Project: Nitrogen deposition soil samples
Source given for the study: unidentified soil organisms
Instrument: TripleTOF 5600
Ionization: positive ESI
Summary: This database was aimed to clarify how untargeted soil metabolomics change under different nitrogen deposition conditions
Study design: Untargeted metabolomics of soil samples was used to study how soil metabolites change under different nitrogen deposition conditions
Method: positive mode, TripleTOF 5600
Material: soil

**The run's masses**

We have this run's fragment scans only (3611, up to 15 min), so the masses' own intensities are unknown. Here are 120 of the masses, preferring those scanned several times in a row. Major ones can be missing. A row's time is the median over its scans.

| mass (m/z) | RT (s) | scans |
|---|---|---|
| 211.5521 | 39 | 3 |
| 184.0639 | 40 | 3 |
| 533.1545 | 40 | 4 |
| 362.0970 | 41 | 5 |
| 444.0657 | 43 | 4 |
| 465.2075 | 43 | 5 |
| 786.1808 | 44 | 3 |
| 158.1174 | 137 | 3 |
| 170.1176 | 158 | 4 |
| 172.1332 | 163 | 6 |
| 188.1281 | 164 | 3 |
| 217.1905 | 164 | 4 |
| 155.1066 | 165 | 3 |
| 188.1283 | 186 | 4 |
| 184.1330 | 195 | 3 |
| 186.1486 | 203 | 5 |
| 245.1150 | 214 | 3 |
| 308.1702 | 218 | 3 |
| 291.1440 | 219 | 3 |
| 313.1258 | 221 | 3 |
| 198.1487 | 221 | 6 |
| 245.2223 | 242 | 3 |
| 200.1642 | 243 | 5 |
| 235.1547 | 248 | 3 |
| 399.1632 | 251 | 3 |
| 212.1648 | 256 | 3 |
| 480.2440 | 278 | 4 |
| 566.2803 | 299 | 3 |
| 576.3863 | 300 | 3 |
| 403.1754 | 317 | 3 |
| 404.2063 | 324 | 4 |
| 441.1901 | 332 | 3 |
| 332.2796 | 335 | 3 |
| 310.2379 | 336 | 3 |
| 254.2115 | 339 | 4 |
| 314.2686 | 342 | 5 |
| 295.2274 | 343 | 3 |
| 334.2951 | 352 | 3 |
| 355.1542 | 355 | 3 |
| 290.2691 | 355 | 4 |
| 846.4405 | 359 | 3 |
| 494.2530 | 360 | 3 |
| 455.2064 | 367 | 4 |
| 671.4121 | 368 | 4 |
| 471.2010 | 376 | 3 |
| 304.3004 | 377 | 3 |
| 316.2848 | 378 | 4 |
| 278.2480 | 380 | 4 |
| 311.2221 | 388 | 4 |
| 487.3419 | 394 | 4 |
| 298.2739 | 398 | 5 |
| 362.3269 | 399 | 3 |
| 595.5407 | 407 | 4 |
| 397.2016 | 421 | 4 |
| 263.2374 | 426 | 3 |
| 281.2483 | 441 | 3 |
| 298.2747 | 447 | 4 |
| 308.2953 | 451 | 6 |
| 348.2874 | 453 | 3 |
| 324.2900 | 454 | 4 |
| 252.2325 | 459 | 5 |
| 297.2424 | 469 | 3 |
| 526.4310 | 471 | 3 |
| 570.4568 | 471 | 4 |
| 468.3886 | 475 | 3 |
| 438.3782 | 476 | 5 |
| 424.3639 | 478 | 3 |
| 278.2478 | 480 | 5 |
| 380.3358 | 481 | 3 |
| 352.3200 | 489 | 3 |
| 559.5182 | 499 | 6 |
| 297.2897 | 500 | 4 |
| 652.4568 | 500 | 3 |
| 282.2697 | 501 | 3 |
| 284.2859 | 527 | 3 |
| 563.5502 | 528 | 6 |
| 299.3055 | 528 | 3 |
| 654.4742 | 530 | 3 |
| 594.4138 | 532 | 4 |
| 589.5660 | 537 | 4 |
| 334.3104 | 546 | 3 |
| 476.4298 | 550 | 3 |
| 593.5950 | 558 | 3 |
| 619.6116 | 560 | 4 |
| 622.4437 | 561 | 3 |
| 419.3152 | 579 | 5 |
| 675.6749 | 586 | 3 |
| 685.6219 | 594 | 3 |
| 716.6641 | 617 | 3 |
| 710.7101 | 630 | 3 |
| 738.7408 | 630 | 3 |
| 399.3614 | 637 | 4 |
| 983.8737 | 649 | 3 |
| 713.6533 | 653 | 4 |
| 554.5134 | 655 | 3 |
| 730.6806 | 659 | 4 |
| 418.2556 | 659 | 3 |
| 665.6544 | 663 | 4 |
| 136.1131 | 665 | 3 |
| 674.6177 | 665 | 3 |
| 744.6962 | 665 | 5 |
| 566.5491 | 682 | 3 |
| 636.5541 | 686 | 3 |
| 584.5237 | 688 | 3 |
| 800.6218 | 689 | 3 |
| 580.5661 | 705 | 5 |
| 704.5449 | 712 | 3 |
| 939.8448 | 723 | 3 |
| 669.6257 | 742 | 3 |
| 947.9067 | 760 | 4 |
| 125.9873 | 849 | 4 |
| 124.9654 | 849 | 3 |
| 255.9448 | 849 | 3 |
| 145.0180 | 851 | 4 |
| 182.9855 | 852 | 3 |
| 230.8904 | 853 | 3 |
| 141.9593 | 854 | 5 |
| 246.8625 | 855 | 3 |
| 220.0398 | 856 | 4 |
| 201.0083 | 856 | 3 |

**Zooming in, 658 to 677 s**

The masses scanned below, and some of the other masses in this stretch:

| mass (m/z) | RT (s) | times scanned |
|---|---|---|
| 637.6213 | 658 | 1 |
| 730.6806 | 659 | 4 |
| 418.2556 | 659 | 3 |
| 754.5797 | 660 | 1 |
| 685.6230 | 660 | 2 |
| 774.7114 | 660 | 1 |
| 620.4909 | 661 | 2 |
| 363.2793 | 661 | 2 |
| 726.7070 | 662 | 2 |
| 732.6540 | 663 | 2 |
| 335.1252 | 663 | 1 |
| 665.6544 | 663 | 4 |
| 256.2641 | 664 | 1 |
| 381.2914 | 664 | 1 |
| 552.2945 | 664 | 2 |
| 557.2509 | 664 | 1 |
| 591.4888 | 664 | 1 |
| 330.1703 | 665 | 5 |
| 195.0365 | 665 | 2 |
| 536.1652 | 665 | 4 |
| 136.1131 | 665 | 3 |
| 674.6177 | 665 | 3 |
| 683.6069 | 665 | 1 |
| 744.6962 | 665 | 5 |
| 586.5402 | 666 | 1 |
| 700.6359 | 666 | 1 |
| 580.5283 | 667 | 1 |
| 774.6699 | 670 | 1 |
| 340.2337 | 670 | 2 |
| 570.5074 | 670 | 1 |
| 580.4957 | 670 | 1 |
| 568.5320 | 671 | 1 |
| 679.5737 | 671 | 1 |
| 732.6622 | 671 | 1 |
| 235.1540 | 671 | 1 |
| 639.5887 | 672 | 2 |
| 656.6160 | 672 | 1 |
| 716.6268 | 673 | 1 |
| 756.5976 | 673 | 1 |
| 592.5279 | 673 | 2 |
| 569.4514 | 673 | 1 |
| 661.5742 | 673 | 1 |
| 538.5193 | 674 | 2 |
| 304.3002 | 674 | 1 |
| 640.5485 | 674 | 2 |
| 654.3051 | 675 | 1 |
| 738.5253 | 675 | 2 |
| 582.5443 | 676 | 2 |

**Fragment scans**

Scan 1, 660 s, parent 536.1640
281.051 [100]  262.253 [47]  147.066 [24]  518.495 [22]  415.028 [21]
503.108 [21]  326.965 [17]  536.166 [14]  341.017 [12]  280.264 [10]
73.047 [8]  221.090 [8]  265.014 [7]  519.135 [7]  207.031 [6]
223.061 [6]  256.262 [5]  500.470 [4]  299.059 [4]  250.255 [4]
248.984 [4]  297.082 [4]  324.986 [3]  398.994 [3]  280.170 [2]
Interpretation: Reads as siloxane background ion.

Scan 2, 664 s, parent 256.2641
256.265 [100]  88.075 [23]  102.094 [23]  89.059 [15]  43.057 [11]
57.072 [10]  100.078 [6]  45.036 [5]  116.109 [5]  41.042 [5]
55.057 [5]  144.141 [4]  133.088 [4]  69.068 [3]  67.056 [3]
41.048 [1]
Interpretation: C16H34NO+; most likely C16H33NO as [M+H]+. No structure assigned.

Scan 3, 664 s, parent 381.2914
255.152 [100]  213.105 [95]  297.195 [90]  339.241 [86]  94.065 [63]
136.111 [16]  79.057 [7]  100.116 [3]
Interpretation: [M+H]+ of C25H36N2O; a weak lead is 1,3-bis[2,6-di(propan-2-yl)phenyl]urea, CC(C)c1cccc(C(C)C)c1NC(=O)Nc1c(C(C)C)cccc1C(C)C or something close to it. Likely class: Benzene and substituted derivatives.
Ranked candidates for C25H36N2O [M+H]+: 37% 1,3-bis[2,6-di(propan-2-yl)phenyl]urea, CC(C)c1cccc(C(C)C)c1NC(=O)Nc1c(C(C)C)cccc1C(C)C | 63% something else
Annotated peaks: m/z 94.065 C6H8N+ | m/z 213.105 C13H13N2O+ (loss of C12H24) | m/z 255.152 C16H19N2O+ (loss of C9H18) | m/z 297.195 C19H25N2O+ (loss of C6H12) | m/z 339.241 C22H31N2O+ (loss of C3H6)

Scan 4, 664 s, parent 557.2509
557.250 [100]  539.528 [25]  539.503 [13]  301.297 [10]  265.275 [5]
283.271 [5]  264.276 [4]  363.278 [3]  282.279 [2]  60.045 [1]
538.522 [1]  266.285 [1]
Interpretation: Tentative composition C32H38NaO7+. Another ion of the same compound would help confirm this.

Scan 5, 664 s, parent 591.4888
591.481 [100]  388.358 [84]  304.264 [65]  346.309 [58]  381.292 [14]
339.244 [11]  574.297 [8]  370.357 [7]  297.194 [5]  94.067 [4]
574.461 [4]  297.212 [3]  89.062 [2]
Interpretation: Formula candidates: C39H63N2O2+, score 0.74. The first would be C39H62N2O2 as [M+H]+. Assuming C39H63N2O2+: peaks explained: 574.461 C39H60NO2+, 388.358 C26H46NO+, 381.292 C25H37N2O+, 346.309 C23H40NO+, 339.244 C22H31N2O+, 304.264 C20H34NO+, 297.194 C19H25N2O+. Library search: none.

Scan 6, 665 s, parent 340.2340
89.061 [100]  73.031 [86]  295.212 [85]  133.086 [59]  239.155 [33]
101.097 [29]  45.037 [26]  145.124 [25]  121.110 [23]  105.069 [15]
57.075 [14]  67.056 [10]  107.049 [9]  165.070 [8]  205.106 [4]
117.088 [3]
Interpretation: C15H34NO7+; most likely C15H30O7 as [M+NH4]+. No structure assigned.
Ranked candidates for C15H30O7 [M+NH4]+: 23% CCCCOCCOCCOCCOCCOCCOC=O (in silico) | 77% something else
Annotated peaks: m/z 67.056 C5H7+ | m/z 89.061 C4H9O2+ | m/z 101.097 C6H13O+ | m/z 105.069 C8H9+ | m/z 107.049 C7H7O+ | m/z 133.086 C6H13O3+ | m/z 145.124 C8H17O2+ (loss of C7H17NO5) | m/z 295.212 C14H31O6+ (loss of CH3NO)

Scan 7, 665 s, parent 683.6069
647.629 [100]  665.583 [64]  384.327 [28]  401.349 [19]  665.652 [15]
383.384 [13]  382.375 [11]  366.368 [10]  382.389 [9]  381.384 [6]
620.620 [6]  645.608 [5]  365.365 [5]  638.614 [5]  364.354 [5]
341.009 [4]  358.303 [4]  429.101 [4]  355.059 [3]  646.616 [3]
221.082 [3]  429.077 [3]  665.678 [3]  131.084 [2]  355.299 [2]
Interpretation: Tentative composition C44H79N2O3+. Another ion of the same compound would help confirm this. Much of the strong signal is not assigned to this ion.

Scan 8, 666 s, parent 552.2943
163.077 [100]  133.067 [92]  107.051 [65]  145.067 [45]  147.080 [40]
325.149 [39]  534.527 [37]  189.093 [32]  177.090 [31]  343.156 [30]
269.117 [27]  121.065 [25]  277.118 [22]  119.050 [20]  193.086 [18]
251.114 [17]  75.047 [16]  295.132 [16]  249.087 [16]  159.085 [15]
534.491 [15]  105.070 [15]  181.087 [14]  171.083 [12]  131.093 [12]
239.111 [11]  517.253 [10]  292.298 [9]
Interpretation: By mass alone: 105.070 C8H9+. No formula scored well. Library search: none.

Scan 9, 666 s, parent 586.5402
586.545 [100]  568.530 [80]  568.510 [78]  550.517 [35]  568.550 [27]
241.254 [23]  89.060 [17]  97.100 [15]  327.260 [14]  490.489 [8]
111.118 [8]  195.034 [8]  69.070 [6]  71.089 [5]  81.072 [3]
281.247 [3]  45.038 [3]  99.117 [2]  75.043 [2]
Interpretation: Tentative composition C35H72NO5+.
Annotated peaks: m/z 69.070 C5H9+ | m/z 97.100 C7H13+ | m/z 111.118 C8H15+ | m/z 241.254 C16H33O+ | m/z 550.517 C35H68NO3+ (loss of 2 H2O) | m/z 568.530 C35H70NO4+ (loss of H2O) | m/z 586.545 C35H72NO5+ (precursor)

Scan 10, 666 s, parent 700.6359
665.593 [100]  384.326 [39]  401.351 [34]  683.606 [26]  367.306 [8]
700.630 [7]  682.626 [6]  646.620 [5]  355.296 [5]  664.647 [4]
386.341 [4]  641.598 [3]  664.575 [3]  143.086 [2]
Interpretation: Tentative composition C44H82N3O3+.
Annotated peaks: m/z 355.296 C20H39N2O3+ | m/z 401.351 C26H45N2O+ | m/z 665.593 C44H77N2O2+ (loss of H2O + NH3) | m/z 682.626 C44H80N3O2+ (loss of H2O) | m/z 683.606 C44H79N2O3+ (loss of NH3) | m/z 700.630 C44H82N3O3+ (precursor)

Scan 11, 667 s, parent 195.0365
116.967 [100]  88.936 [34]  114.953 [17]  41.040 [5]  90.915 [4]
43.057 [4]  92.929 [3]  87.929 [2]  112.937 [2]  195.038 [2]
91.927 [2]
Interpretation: Reads as inorganic or metal-containing ion.

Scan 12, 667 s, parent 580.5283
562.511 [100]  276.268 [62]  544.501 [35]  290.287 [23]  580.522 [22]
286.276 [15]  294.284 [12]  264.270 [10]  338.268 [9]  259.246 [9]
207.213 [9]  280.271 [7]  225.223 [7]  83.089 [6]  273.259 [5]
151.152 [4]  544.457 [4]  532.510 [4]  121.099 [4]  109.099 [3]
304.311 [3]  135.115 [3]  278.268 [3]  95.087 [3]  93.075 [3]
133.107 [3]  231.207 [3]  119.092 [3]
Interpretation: Tentative composition C36H70NO4+.

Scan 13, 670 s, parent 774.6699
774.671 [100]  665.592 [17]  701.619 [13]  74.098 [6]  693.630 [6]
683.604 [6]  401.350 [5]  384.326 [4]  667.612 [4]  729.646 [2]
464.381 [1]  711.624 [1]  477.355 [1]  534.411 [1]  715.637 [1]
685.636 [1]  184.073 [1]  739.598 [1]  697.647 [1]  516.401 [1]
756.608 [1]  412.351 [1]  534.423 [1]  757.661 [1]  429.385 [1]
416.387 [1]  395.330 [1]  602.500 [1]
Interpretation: Precursor loses CH3NO to 729.646, C3H9NO2 to 683.604. By mass alone: 74.098 C4H12N+. No formula scored well. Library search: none.

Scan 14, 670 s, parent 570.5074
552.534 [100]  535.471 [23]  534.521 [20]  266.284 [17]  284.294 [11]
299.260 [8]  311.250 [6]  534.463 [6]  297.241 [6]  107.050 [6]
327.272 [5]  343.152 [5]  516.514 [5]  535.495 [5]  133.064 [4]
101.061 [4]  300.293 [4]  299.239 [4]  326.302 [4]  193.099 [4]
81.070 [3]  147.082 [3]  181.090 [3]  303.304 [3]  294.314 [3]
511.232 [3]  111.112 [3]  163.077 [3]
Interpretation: Tentative composition C34H68NO5+.

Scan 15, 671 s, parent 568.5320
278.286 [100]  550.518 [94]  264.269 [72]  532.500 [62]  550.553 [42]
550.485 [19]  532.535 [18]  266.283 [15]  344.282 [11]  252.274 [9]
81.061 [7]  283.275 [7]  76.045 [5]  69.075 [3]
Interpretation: [M+H]+ of Cer 35:1;O3, C35H69NO4.
Annotated peaks: m/z 264.269 C18H34N+ | m/z 266.283 C18H36N+ | m/z 278.286 C19H36N+ | m/z 344.282 C19H38NO4+ | m/z 550.518 C35H68NO3+ (loss of H2O)

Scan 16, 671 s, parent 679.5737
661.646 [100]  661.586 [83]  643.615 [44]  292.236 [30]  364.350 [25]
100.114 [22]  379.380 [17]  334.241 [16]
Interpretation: Tentative composition C42H76N2NaO3+. Another ion of the same compound would help confirm this.

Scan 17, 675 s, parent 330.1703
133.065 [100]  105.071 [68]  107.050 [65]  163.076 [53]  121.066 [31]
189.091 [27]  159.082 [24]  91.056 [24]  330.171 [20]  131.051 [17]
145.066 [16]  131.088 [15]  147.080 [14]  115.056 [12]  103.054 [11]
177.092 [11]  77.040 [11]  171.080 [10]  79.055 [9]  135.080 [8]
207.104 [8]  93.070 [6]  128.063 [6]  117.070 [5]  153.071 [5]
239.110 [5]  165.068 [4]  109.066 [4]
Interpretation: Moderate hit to 2,2`-{Methylenebis[(4,1-phenylene)oxymethylene]}bis(oxirane), c1cc(OCC2CO2)ccc1Cc1ccc(OCC2CO2)cc1; C19H20O4 as [M+NH4]+. The formula is firmer than the structure.
Annotated peaks: m/z 77.040 C6H5+ | m/z 79.055 C6H7+ | m/z 91.056 C7H7+ | m/z 93.070 C7H9+ | m/z 103.054 C8H7+ | m/z 107.050 C7H7O+ | m/z 115.056 C9H7+ | m/z 117.070 C9H9+ | m/z 121.066 C8H9O+ | m/z 133.065 C9H9O+ (loss of C10H15NO3) | m/z 145.066 C10H9O+ (loss of C9H15NO3) | m/z 147.080 C10H11O+ (loss of C9H13NO3) | m/z 159.082 C11H11O+ (loss of C8H13NO3) | m/z 163.076 C10H11O2+ (loss of C9H13NO2) | m/z 171.080 C12H11O+ (loss of C7H13NO3) | m/z 189.091 C12H13O2+ (loss of C7H11NO2) | m/z 330.171 C19H24NO4+ (precursor)

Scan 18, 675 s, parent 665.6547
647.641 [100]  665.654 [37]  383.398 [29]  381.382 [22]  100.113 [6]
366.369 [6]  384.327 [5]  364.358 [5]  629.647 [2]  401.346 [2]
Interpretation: C42H85N2O3+; most likely C42H84N2O3 as [M+H]+. No structure assigned. Likely class: Fatty Acyls.
Ranked candidates for C42H84N2O3 [M+H]+: 16% CCCCCCCCCCCCCCCCCC(=O)NCCCCCCNC(=O)CCCCCCCCCCC(O)CCCCCC (in silico) | 4% CCCCCCCCCCCCCCCCCC(=O)NCCCCCCNC(=O)CC(O)CCCCCCCCCCCCCCC (in silico) | 80% something else
Annotated peaks: m/z 100.113 C6H14N+ | m/z 364.358 C24H46NO+ | m/z 381.382 C24H49N2O+ | m/z 383.398 C24H51N2O+ | m/z 647.641 C42H83N2O2+ (loss of H2O) | m/z 665.654 C42H85N2O3+ (precursor)

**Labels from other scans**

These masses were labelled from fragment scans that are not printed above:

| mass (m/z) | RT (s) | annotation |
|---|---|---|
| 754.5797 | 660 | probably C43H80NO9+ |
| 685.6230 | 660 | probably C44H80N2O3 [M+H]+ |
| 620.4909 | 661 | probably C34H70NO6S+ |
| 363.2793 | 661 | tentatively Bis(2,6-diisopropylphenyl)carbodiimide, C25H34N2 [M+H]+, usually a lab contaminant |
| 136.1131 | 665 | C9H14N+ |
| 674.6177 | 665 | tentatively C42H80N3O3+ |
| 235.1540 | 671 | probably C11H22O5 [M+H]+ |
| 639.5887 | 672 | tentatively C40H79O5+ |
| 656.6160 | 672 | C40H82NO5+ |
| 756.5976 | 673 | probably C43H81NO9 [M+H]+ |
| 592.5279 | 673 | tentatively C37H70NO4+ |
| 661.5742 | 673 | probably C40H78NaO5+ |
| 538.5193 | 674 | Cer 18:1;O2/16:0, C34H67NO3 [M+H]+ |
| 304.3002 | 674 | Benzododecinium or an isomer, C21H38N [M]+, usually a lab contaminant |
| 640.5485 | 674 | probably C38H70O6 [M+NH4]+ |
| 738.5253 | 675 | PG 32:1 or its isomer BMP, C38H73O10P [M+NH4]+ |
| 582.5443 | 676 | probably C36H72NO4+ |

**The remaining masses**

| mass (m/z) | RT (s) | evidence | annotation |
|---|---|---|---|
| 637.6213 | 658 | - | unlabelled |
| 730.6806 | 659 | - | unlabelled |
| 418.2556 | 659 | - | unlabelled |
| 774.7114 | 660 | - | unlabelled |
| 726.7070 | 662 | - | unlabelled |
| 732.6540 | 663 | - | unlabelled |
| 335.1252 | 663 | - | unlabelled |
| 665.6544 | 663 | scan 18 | probably C42H84N2O3 [M+H]+ |
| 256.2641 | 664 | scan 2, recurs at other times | probably C16H33NO [M+H]+ (perhaps background, or a peak's tail) |
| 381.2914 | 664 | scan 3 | tentatively 1,3-bis[2,6-di(propan-2-yl)phenyl]urea or an isomer, C25H36N2O [M+H]+, usually a lab contaminant |
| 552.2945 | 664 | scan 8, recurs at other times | unlabelled (perhaps background, or a peak's tail) |
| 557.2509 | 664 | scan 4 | tentatively C32H38NaO7+ |
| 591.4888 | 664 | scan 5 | unlabelled |
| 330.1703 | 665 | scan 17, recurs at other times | tentatively 2,2`-{Methylenebis[(4,1-phenylene)oxymethylene]}bis(oxirane) or an isomer, C19H20O4 [M+NH4]+, usually a lab contaminant (perhaps background, or a peak's tail) |
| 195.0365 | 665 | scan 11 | probably an inorganic or metal-containing ion |
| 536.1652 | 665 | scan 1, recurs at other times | probably a siloxane background ion (perhaps background, or a peak's tail) |
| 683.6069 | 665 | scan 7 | tentatively C44H79N2O3+ (the spectrum may be mixed) |
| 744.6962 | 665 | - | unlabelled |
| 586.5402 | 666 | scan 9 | tentatively C35H72NO5+ |
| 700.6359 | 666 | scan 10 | tentatively C44H82N3O3+ |
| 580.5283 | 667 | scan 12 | tentatively C36H70NO4+ |
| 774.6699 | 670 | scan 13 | unlabelled |
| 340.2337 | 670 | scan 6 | probably C15H30O7 [M+NH4]+ |
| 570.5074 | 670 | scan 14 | tentatively C34H68NO5+ |
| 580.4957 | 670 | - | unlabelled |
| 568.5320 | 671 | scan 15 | Cer 35:1;O3, C35H69NO4 [M+H]+ |
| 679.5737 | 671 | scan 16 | tentatively C42H76N2NaO3+ |
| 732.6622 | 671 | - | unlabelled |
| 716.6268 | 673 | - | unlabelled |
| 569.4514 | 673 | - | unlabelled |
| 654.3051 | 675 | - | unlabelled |